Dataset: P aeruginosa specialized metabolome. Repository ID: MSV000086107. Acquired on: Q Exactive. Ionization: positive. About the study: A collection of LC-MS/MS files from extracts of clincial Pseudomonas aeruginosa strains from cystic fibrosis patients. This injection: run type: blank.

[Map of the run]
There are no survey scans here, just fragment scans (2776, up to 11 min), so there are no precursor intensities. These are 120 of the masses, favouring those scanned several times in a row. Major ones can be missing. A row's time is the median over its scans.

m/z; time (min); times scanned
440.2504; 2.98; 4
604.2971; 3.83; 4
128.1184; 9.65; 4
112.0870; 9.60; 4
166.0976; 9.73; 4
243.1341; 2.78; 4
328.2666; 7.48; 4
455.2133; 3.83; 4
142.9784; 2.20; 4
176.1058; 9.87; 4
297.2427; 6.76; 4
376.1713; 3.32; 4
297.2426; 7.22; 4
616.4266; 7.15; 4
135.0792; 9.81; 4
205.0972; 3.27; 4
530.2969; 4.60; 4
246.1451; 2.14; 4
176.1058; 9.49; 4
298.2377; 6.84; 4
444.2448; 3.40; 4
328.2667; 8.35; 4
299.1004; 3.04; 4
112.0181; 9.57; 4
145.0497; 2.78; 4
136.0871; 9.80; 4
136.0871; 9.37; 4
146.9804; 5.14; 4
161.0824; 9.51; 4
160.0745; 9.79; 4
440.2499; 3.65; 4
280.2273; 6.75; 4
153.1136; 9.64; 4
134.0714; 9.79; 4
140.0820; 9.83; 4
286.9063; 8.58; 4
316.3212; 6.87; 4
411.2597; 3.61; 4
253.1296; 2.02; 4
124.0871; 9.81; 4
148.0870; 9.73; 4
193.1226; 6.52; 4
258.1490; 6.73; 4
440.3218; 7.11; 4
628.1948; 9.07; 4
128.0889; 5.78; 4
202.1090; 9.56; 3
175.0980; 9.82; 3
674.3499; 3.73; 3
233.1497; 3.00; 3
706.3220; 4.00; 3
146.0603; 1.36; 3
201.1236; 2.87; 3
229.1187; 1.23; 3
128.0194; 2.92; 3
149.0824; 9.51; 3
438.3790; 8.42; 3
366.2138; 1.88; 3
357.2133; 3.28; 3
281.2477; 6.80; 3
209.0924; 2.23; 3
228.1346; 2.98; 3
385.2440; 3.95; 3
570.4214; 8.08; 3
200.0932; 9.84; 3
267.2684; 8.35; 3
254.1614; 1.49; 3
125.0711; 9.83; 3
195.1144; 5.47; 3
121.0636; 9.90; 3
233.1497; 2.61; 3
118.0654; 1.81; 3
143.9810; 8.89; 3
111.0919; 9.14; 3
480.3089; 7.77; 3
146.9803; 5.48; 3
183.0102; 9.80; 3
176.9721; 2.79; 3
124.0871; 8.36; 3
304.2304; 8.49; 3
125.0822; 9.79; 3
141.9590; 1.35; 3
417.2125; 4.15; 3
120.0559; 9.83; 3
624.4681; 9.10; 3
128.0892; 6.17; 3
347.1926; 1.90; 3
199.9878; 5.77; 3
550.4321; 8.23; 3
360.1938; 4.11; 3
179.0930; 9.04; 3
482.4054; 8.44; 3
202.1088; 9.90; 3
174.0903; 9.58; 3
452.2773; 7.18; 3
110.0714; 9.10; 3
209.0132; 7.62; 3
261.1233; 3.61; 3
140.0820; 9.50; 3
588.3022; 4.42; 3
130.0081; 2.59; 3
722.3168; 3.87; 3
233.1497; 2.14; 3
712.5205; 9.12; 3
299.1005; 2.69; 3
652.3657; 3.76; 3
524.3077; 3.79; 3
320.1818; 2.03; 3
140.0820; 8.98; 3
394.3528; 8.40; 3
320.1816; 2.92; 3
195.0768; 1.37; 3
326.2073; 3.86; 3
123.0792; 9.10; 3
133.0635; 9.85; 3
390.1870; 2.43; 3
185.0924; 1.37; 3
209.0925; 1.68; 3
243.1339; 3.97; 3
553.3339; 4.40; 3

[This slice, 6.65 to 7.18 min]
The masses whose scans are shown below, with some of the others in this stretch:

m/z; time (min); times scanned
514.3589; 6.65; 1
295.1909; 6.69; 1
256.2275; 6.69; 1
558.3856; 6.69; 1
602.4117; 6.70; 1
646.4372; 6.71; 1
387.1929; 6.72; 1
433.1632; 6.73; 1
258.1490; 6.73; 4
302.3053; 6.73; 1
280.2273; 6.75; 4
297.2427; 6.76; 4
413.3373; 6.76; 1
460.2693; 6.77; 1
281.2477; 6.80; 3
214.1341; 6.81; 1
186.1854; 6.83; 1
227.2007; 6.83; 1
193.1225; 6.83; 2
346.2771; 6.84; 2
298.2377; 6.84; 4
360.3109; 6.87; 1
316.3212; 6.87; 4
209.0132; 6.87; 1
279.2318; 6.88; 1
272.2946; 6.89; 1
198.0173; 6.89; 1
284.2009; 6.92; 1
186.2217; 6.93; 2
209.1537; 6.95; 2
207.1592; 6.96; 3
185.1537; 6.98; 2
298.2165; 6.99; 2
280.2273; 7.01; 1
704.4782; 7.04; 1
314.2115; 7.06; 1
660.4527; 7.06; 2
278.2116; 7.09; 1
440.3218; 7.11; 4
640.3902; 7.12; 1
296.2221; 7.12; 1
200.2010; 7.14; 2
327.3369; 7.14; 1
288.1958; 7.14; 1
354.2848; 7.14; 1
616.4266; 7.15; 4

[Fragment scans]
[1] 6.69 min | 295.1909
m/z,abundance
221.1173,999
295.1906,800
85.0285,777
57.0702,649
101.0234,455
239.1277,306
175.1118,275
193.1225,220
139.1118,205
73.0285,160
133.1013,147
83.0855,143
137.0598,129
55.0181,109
Ion C17H27O4+, likely [M+H]+ of C17H26O4; structure open.
Peak assignments: 55.0181 C3H3O+; 57.0702 C4H9+; 73.0285 C3H5O2+; 83.0855 C6H11+; 85.0285 C4H5O2+; 101.0234 C4H5O3+ loss of C13H22O; 133.1013 C10H13+ loss of C7H14O4; 137.0598 C8H9O2+ loss of C9H18O2; 139.1118 C9H15O+ loss of C8H12O3; 175.1118 C12H15O+ loss of C5H12O3; 193.1225 C12H17O2+ loss of C5H10O2; 221.1173 C13H17O3+ loss of C4H10O; 239.1277 C13H19O4+ loss of C4H8; 295.1906 precursor

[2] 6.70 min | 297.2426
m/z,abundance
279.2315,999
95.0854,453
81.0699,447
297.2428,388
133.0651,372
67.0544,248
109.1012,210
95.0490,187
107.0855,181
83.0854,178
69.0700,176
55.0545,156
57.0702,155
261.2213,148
Composition C18H33O3+; not identified further.
Peak assignments: 55.0545 C4H7+; 57.0702 C4H9+; 67.0544 C5H7+; 69.0700 C5H9+; 81.0699 C6H9+; 83.0854 C6H11+; 95.0490 C6H7O+; 95.0854 C7H11+; 107.0855 C8H11+ loss of C10H22O3; 109.1012 C8H13+ loss of C10H20O3; 133.0651 C9H9O+; 261.2213 C18H29O+ loss of 2 H2O; 279.2315 C18H31O2+ loss of H2O; 297.2428 precursor

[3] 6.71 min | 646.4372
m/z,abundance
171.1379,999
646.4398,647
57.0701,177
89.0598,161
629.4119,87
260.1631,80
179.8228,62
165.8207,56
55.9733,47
[M+NH4]+ of C30H60O13; best candidate, uncertain: CCCCCCCC(=O)OCCOCCOCCOCCOCCOCCOCCOCCOCCOCCOCCO. Class: Fatty Acyls.
Ranked candidates for C30H60O13 [M+NH4]+: CCCCCCCC(=O)OCCOCCOCCOCCOCCOCCOCCOCCOCCOCCOCCO, p=70%; CCCCC(CC)C(=O)OCCOCCOCCOCCOCCOCCOCCOCCOCCOCCOCCO, p=7%; something else, p=23%
Peak assignments: 57.0701 C4H9+; 89.0598 C4H9O2+; 171.1379 C10H19O2+; 629.4119 C30H61O13+ loss of NH3; 646.4398 precursor

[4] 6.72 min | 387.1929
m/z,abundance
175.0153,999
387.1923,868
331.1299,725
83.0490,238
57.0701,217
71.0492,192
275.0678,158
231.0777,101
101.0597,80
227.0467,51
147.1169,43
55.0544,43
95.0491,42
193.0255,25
Tentative composition C21H27N2O5+.
Peak assignments: 55.0544 C4H7+; 57.0701 C4H9+; 71.0492 C4H7O+; 83.0490 C5H7O+; 95.0491 C6H7O+; 101.0597 C5H9O2+; 147.1169 C11H15+; 331.1299 C17H19N2O5+ loss of C4H8; 387.1923 precursor

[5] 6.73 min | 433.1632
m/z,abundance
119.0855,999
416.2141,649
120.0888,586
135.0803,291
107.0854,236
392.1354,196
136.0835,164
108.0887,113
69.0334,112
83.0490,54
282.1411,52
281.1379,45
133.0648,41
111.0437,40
Small ions: 135.0803 C9H11O+, 119.0855 C9H11+, 107.0854 C8H11+, 83.0490 C5H7O+, 69.0334 C4H5O+. No formula scored well. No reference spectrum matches.

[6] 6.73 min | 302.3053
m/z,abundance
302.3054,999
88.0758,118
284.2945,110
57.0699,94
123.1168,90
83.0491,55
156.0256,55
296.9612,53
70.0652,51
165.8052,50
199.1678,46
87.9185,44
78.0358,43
Ion C18H40NO2+, likely [M+H]+ of C18H39NO2; structure open.
Ranked candidates: 2,2'-(Tetradecylimino)diethanol, CCCCCCCCCCCCCCN(CCO)CCO as [M+H]+, p=31%; stearic acid, CCCCCCCCCCCCCCCCCC(=O)O as [M+NH4]+, p=7%; something else, p=62%
Peak assignments: 57.0699 C4H9+; 70.0652 C4H8N+; 83.0491 C5H7O+; 88.0758 C4H10NO+; 123.1168 C9H15+; 284.2945 C18H38NO+ loss of H2O; 302.3054 precursor

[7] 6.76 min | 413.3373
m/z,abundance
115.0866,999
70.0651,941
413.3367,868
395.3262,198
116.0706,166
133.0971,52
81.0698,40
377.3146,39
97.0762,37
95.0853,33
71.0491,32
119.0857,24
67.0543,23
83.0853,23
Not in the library, but it fragments like FA 16:1 amide of ornithine offset by +44.0262 = +C2H4O. Likely C23H44N2O4, observed as [M+H]+.
Peak assignments: 67.0543 C5H7+; 70.0651 C4H8N+; 71.0491 C4H7O+; 81.0698 C6H9+; 83.0853 C6H11+; 95.0853 C7H11+; 97.0762 C5H9N2+; 115.0866 C5H11N2O+; 116.0706 C5H10NO2+; 119.0857 C9H11+; 133.0971 C5H13N2O2+; 395.3262 C23H43N2O3+ loss of H2O; 413.3367 precursor

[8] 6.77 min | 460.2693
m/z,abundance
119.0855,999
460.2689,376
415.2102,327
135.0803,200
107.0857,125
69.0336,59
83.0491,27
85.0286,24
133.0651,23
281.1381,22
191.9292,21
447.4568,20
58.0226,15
Mass differences fit C2H7N to 415.2102. Tentative formulas, best first: C26H38NO6+, score 0.88. Assuming C26H38NO6+: assigned ions: 415.2102 C24H31O6+, 135.0803 C9H11O+, 119.0855 C9H11+, 107.0857 C8H11+, 69.0336 C4H5O+. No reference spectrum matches.

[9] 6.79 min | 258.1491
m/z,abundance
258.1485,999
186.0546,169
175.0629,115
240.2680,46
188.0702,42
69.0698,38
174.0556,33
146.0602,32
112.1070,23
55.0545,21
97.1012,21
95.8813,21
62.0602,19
Ion C16H20NO2+, likely [M+H]+ of C16H19NO2; structure open. Class: Quinolines and derivatives.
Ranked candidates for C16H19NO2 [M+H]+: CCCCCC=Cc1[nH]c2ccccc2c(=O)c1O (in silico), p=11%; 3-[(E)-hept-2-enyl]-1-hydroxyquinolin-4-one, CCCCC=CCc1cn(O)c2ccccc2c1=O, p=10%; something else, p=79%
Peak assignments: 55.0545 C4H7+; 62.0602 C2H8NO+ loss of C14H12O; 69.0698 C5H9+ loss of C11H11NO2; 97.1012 C7H13+ loss of C9H7NO2; 146.0602 C9H8NO+ loss of C7H12O; 174.0556 C10H8NO2+ loss of C6H12; 175.0629 C10H9NO2+•; 186.0546 C11H8NO2+ loss of C5H12; 188.0702 C11H10NO2+ loss of C5H10; 258.1485 precursor

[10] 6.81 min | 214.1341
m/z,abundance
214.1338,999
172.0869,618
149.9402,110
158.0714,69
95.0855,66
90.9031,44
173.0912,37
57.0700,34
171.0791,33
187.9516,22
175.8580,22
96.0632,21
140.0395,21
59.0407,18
Composition C13H16N3+; not identified further.
Peak assignments: 57.0700 C4H9+ loss of C9H7N3; 95.0855 C7H11+ loss of C6H5N3; 158.0714 C9H8N3+ loss of C4H8; 172.0869 C10H10N3+ loss of C3H6; 214.1338 precursor

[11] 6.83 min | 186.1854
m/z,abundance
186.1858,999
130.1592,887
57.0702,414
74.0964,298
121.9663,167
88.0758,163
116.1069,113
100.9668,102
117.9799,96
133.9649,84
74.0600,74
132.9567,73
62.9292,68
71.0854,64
Ion C11H24NO+, likely [M+H]+ of C11H23NO; structure open.
Peak assignments: 57.0702 C4H9+ loss of C7H15NO; 71.0854 C5H11+ loss of C6H13NO; 74.0600 C3H8NO+ loss of C8H16; 74.0964 C4H12N+ loss of C7H12O; 88.0758 C4H10NO+ loss of C7H14; 116.1069 C6H14NO+ loss of C5H10; 130.1592 C8H20N+ loss of C3H4O; 186.1858 precursor

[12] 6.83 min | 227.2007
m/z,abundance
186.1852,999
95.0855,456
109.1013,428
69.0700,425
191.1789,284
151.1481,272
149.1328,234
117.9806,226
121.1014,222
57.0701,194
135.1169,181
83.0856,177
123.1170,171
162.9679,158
Ion C14H27O2+, likely [M+H]+ of C14H26O2; structure open.
Peak assignments: 57.0701 C4H9+ loss of C10H18O2; 69.0700 C5H9+ loss of C9H18O2; 83.0856 C6H11+ loss of C8H16O2; 95.0855 C7H11+ loss of C7H16O2; 109.1013 C8H13+ loss of C6H14O2; 121.1014 C9H13+; 123.1170 C9H15+ loss of C5H12O2; 149.1328 C11H17+; 151.1481 C11H19+ loss of C3H8O2; 191.1789 C14H23+ loss of 2 H2O

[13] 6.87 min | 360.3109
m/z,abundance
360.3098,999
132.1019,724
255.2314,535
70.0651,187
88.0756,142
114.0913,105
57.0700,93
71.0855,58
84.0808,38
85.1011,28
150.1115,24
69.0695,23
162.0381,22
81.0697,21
Composition C20H42NO4+; not identified further. Class: Fatty Acyls.
Peak assignments: 57.0700 C4H9+; 70.0651 C4H8N+; 71.0855 C5H11+; 84.0808 C5H10N+; 88.0756 C4H10NO+; 114.0913 C6H12NO+; 132.1019 C6H14NO2+; 255.2314 C16H31O2+ loss of C4H11NO2; 360.3098 precursor

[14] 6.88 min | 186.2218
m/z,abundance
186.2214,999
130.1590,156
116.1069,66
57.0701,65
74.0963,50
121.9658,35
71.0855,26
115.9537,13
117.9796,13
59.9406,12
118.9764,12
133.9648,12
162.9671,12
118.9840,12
Composition C12H28N+; not identified further. Class: Organonitrogen compounds.
Peak assignments: 57.0701 C4H9+ loss of C8H19N; 71.0855 C5H11+ loss of C7H17N; 74.0963 C4H12N+ loss of C8H16; 130.1590 C8H20N+ loss of C4H8; 186.2214 precursor

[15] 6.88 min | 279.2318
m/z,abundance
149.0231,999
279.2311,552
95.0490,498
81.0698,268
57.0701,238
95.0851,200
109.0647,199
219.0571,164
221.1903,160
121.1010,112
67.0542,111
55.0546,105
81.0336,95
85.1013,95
Composition C18H31O2+; not identified further.
Peak assignments: 55.0546 C4H7+; 57.0701 C4H9+; 67.0542 C5H7+; 81.0336 C5H5O+ loss of C13H26O; 81.0698 C6H9+ loss of C12H22O2; 85.1013 C6H13+ loss of C12H18O2; 95.0490 C6H7O+ loss of C12H24O; 95.0851 C7H11+ loss of C11H20O2; 109.0647 C7H9O+ loss of C11H22O; 121.1010 C9H13+ loss of C9H18O2; 221.1903 C15H25O+ loss of C3H6O; 279.2311 precursor

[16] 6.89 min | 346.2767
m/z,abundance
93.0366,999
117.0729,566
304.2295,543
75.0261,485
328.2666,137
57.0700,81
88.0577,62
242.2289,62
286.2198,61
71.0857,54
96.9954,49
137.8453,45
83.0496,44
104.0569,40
Mass differences fit H2O to 328.2666, C3H6 to 304.2295. Small ions: 71.0857 C5H11+, 57.0700 C4H9+. Tentative formulas, best first: C19H40NO2S+, score 0.12. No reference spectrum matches.

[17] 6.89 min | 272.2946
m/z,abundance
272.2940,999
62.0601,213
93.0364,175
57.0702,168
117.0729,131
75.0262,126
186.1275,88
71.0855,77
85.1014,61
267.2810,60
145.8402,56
Tentative composition C17H38NO+.

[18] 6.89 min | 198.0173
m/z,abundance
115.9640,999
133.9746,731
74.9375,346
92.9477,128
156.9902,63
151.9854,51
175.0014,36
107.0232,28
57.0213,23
Reads as inorganic or metal-containing ion.

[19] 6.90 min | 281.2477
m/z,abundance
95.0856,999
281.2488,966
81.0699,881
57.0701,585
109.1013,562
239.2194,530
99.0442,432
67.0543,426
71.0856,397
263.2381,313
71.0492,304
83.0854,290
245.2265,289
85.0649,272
Composition C18H33O2+; not identified further.
Peak assignments: 57.0701 C4H9+; 67.0543 C5H7+; 71.0492 C4H7O+; 71.0856 C5H11+; 81.0699 C6H9+; 83.0854 C6H11+ loss of C12H22O2; 85.0649 C5H9O+ loss of C13H24O; 95.0856 C7H11+ loss of C11H22O2; 99.0442 C5H7O2+ loss of C13H26; 109.1013 C8H13+ loss of C10H20O2; 245.2265 C18H29+ loss of 2 H2O; 281.2488 precursor

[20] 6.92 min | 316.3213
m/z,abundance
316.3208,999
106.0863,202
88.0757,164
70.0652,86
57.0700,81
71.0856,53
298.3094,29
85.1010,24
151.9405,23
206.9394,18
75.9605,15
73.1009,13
Composition C19H42NO2+; not identified further.
Peak assignments: 57.0700 C4H9+; 71.0856 C5H11+; 73.1009 C5H13+; 85.1010 C6H13+; 298.3094 C19H40NO+ loss of H2O; 316.3208 precursor

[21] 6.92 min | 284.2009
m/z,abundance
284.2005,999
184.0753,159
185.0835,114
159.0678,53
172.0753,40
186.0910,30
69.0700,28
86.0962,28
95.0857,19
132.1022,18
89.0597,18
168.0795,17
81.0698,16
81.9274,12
Formula only (level 4): C19H25NO, [M+H]+.
Peak assignments: 69.0700 C5H9+; 81.0698 C6H9+; 86.0962 C5H12N+ loss of C14H14O; 95.0857 C7H11+ loss of C12H15NO; 159.0678 C10H9NO+•; 172.0753 C11H10NO+ loss of C8H16; 184.0753 C12H10NO+ loss of C7H16; 185.0835 C12H11NO+•; 186.0910 C12H12NO+ loss of C7H14; 284.2005 precursor

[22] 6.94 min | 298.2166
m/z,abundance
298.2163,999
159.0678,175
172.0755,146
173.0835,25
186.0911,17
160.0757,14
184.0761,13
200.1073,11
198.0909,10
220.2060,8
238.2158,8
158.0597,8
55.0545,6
C20H27NO, [M+H]+: CCCCCCCCC=CCc1cc(=O)c2ccccc2[nH]1 or an isomer (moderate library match). The spectrum does not place double bonds or branches.
Peak assignments: 158.0597 C10H8NO+ loss of C10H20; 159.0678 C10H9NO+•; 160.0757 C10H10NO+ loss of C10H18; 172.0755 C11H10NO+ loss of C9H18; 173.0835 C11H11NO+•; 184.0761 C12H10NO+ loss of C8H18; 186.0911 C12H12NO+ loss of C8H16; 198.0909 C13H12NO+ loss of C7H16; 200.1073 C13H14NO+ loss of C7H14; 298.2163 precursor

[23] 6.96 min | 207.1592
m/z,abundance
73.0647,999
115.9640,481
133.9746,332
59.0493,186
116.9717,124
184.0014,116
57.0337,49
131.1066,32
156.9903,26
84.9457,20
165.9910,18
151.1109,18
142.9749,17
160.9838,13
Ion C10H23O4+, likely [M+H]+ of C10H22O4; structure open. Class: Organooxygen compounds.
Ranked candidates for C10H22O4 [M+H]+: COCC(C)OCC(C)OCC(C)O, p=26%; 2-[2-(2-methoxypropoxy)propoxy]propan-1-ol, COC(C)COC(C)COC(C)CO, p=7%; 3-[3-(3-methoxypropoxy)propoxy]propan-1-ol, COCCCOCCCOCCCO, p=4%; something else, p=63%
Peak assignments: 57.0337 C3H5O+; 59.0493 C3H7O+ loss of C7H16O3; 73.0647 C4H9O+ loss of C6H14O3

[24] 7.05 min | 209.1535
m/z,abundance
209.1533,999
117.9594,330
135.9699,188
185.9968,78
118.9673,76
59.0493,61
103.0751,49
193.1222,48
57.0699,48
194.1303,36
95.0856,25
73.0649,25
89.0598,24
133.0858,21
Tentative composition C13H21O2+.

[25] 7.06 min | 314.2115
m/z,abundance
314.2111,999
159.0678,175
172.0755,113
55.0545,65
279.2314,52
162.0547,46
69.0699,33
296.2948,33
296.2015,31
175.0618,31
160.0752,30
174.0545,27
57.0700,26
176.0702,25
Ion C20H28NO2+, likely [M+H]+ of C20H27NO2; structure open. Class: Quinolines and derivatives.
Ranked candidates for C20H27NO2 [M+H]+: 1-hydroxy-2-[(Z)-undec-4-enyl]quinolin-4-one, CCCCCCC=CCCCc1cc(=O)c2ccccc2n1O, p=45%; something else, p=55%
Peak assignments: 55.0545 C4H7+; 57.0700 C4H9+; 69.0699 C5H9+; 159.0678 C10H9NO+•; 160.0752 C10H10NO+ loss of C10H18O; 162.0547 C9H8NO2+ loss of C11H20; 172.0755 C11H10NO+ loss of C9H18O; 174.0545 C10H8NO2+ loss of C10H20; 175.0618 C10H9NO2+•; 176.0702 C10H10NO2+ loss of C10H18; 296.2015 C20H26NO+ loss of H2O; 314.2111 precursor

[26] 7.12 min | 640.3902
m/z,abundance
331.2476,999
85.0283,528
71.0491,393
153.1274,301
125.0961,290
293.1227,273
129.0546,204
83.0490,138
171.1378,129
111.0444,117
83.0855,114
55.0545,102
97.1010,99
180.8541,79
Ion C30H58NO13+, likely [M+NH4]+ of C30H54O13; structure open.
Ranked candidates for C30H54O13 [M+NH4]+: CCCCCCCC(CC(=O)OC(CCCCC)CC(=O)O)OC1OC(C)C(O)C(O)C1OC1OC(C)C(O)C(O)C1O, p=10%; CCCCCCCC(CC(=O)O)OC(=O)CC(CCCCC)OC1OC(C)C(O)C(O)C1OC1OC(C)C(O)C(O)C1O, p=6%; something else, p=84%
Peak assignments: 55.0545 C4H7+; 71.0491 C4H7O+; 83.0490 C5H7O+; 83.0855 C6H11+; 85.0283 C4H5O2+; 97.1010 C7H13+; 111.0444 C6H7O2+; 125.0961 C8H13O+; 129.0546 C6H9O3+; 153.1274 C10H17O+; 171.1378 C10H19O2+; 293.1227 C12H21O8+; 331.2476 C18H35O5+

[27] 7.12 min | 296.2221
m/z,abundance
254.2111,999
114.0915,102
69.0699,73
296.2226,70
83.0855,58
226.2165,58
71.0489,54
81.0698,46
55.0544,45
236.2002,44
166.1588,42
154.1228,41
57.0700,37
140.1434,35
Composition C17H30NO3+; not identified further.
Peak assignments: 55.0544 C4H7+; 69.0699 C5H9+; 71.0489 C4H7O+; 81.0698 C6H9+; 83.0855 C6H11+; 114.0915 C6H12NO+ loss of C11H18O2; 154.1228 C9H16NO+ loss of C8H14O2; 166.1588 C11H20N+ loss of C6H10O3; 226.2165 C14H28NO+ loss of C3H2O2; 236.2002 C15H26NO+ loss of C2H4O2; 254.2111 C15H28NO2+ loss of C2H2O; 296.2226 precursor

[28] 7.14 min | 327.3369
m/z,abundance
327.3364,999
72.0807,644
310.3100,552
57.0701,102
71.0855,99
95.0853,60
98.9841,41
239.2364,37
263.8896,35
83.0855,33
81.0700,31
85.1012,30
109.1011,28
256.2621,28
Ion C20H43N2O+, likely [M+H]+ of C20H42N2O; structure open.
Peak assignments: 57.0701 C4H9+; 71.0855 C5H11+; 72.0807 C4H10N+; 81.0700 C6H9+; 83.0855 C6H11+; 85.1012 C6H13+; 95.0853 C7H11+; 109.1011 C8H13+; 239.2364 C16H31O+ loss of C4H12N2; 310.3100 C20H40NO+ loss of NH3; 327.3364 precursor

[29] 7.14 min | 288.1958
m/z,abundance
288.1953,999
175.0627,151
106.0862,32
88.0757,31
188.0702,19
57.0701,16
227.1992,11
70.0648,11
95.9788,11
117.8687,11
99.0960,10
Composition C18H26NO2+; not identified further. Class: Quinolines and derivatives.
Peak assignments: 57.0701 C4H9+; 70.0648 C4H8N+; 88.0757 C4H10NO+; 106.0862 C4H12NO2+ loss of C14H14; 175.0627 C10H9NO2+•; 188.0702 C11H10NO2+ loss of C7H16; 288.1953 precursor

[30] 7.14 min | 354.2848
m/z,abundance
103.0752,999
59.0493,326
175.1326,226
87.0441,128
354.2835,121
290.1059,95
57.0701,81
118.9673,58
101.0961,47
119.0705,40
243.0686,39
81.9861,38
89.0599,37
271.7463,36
Ion C17H40NO6+, likely [M+NH4]+ of C17H36O6; structure open. Class: Organooxygen compounds.
Ranked candidates for C17H36O6 [M+NH4]+: CCCCOCCOCCOCOCCOCCOCCCC, p=42%; something else, p=58%
Peak assignments: 57.0701 C4H9+; 59.0493 C3H7O+; 87.0441 C4H7O2+; 101.0961 C6H13O+; 103.0752 C5H11O2+; 175.1326 C9H19O3+; 354.2835 precursor

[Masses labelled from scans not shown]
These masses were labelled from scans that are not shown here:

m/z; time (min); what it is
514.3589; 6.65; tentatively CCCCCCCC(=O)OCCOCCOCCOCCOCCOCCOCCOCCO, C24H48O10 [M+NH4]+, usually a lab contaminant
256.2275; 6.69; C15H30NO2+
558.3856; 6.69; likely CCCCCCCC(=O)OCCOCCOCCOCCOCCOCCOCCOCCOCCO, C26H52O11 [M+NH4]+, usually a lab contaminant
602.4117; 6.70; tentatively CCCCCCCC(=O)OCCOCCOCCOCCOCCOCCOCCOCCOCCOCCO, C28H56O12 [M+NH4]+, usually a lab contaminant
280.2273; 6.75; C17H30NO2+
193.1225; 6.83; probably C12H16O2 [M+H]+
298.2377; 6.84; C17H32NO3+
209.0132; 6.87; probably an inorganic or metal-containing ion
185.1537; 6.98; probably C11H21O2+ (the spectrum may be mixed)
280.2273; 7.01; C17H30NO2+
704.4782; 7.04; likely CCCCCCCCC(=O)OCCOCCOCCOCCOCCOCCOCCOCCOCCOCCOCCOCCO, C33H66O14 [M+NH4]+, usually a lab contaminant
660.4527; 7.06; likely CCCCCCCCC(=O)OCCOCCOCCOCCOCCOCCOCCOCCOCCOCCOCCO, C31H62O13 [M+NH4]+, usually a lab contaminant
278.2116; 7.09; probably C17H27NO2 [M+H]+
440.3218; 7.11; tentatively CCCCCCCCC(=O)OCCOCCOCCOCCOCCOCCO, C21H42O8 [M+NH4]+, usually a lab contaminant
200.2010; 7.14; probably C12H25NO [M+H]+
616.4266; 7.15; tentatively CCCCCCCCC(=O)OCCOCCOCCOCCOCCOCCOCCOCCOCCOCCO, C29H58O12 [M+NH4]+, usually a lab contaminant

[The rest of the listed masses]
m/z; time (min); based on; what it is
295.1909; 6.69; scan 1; probably C17H26O4 [M+H]+
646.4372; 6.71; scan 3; tentatively CCCCCCCC(=O)OCCOCCOCCOCCOCCOCCOCCOCCOCCOCCOCCO, C30H60O13 [M+NH4]+, usually a lab contaminant
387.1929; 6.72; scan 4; tentatively C21H27N2O5+
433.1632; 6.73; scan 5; unknown
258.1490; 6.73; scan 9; probably C16H19NO2 [M+H]+
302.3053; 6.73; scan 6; probably C18H39NO2 [M+H]+
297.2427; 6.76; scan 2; C18H33O3+
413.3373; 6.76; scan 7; probably C23H44N2O4 [M+H]+
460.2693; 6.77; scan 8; unknown
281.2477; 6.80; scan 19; C18H33O2+
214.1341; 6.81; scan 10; C13H16N3+
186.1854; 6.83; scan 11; probably C11H23NO [M+H]+
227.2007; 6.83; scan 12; probably C14H26O2 [M+H]+
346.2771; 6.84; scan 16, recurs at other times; unknown (perhaps background, or a peak's tail)
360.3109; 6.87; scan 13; C20H42NO4+
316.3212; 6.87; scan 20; C19H42NO2+
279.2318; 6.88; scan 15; C18H31O2+
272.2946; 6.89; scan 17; tentatively C17H38NO+
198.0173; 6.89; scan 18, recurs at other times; probably an inorganic or metal-containing ion (perhaps background, or a peak's tail)
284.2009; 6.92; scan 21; probably C19H25NO [M+H]+
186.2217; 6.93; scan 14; C12H28N+
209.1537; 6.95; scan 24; tentatively C13H21O2+
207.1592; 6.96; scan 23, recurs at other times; probably C10H22O4 [M+H]+ (perhaps background, or a peak's tail)
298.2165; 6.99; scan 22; tentatively CCCCCCCCC=CCc1cc(=O)c2ccccc2[nH]1 or an isomer, C20H27NO [M+H]+
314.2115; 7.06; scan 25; probably C20H27NO2 [M+H]+
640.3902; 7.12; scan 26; probably C30H54O13 [M+NH4]+
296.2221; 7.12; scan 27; C17H30NO3+
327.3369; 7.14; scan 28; probably C20H42N2O [M+H]+
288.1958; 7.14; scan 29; C18H26NO2+
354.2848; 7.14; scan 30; probably C17H36O6 [M+NH4]+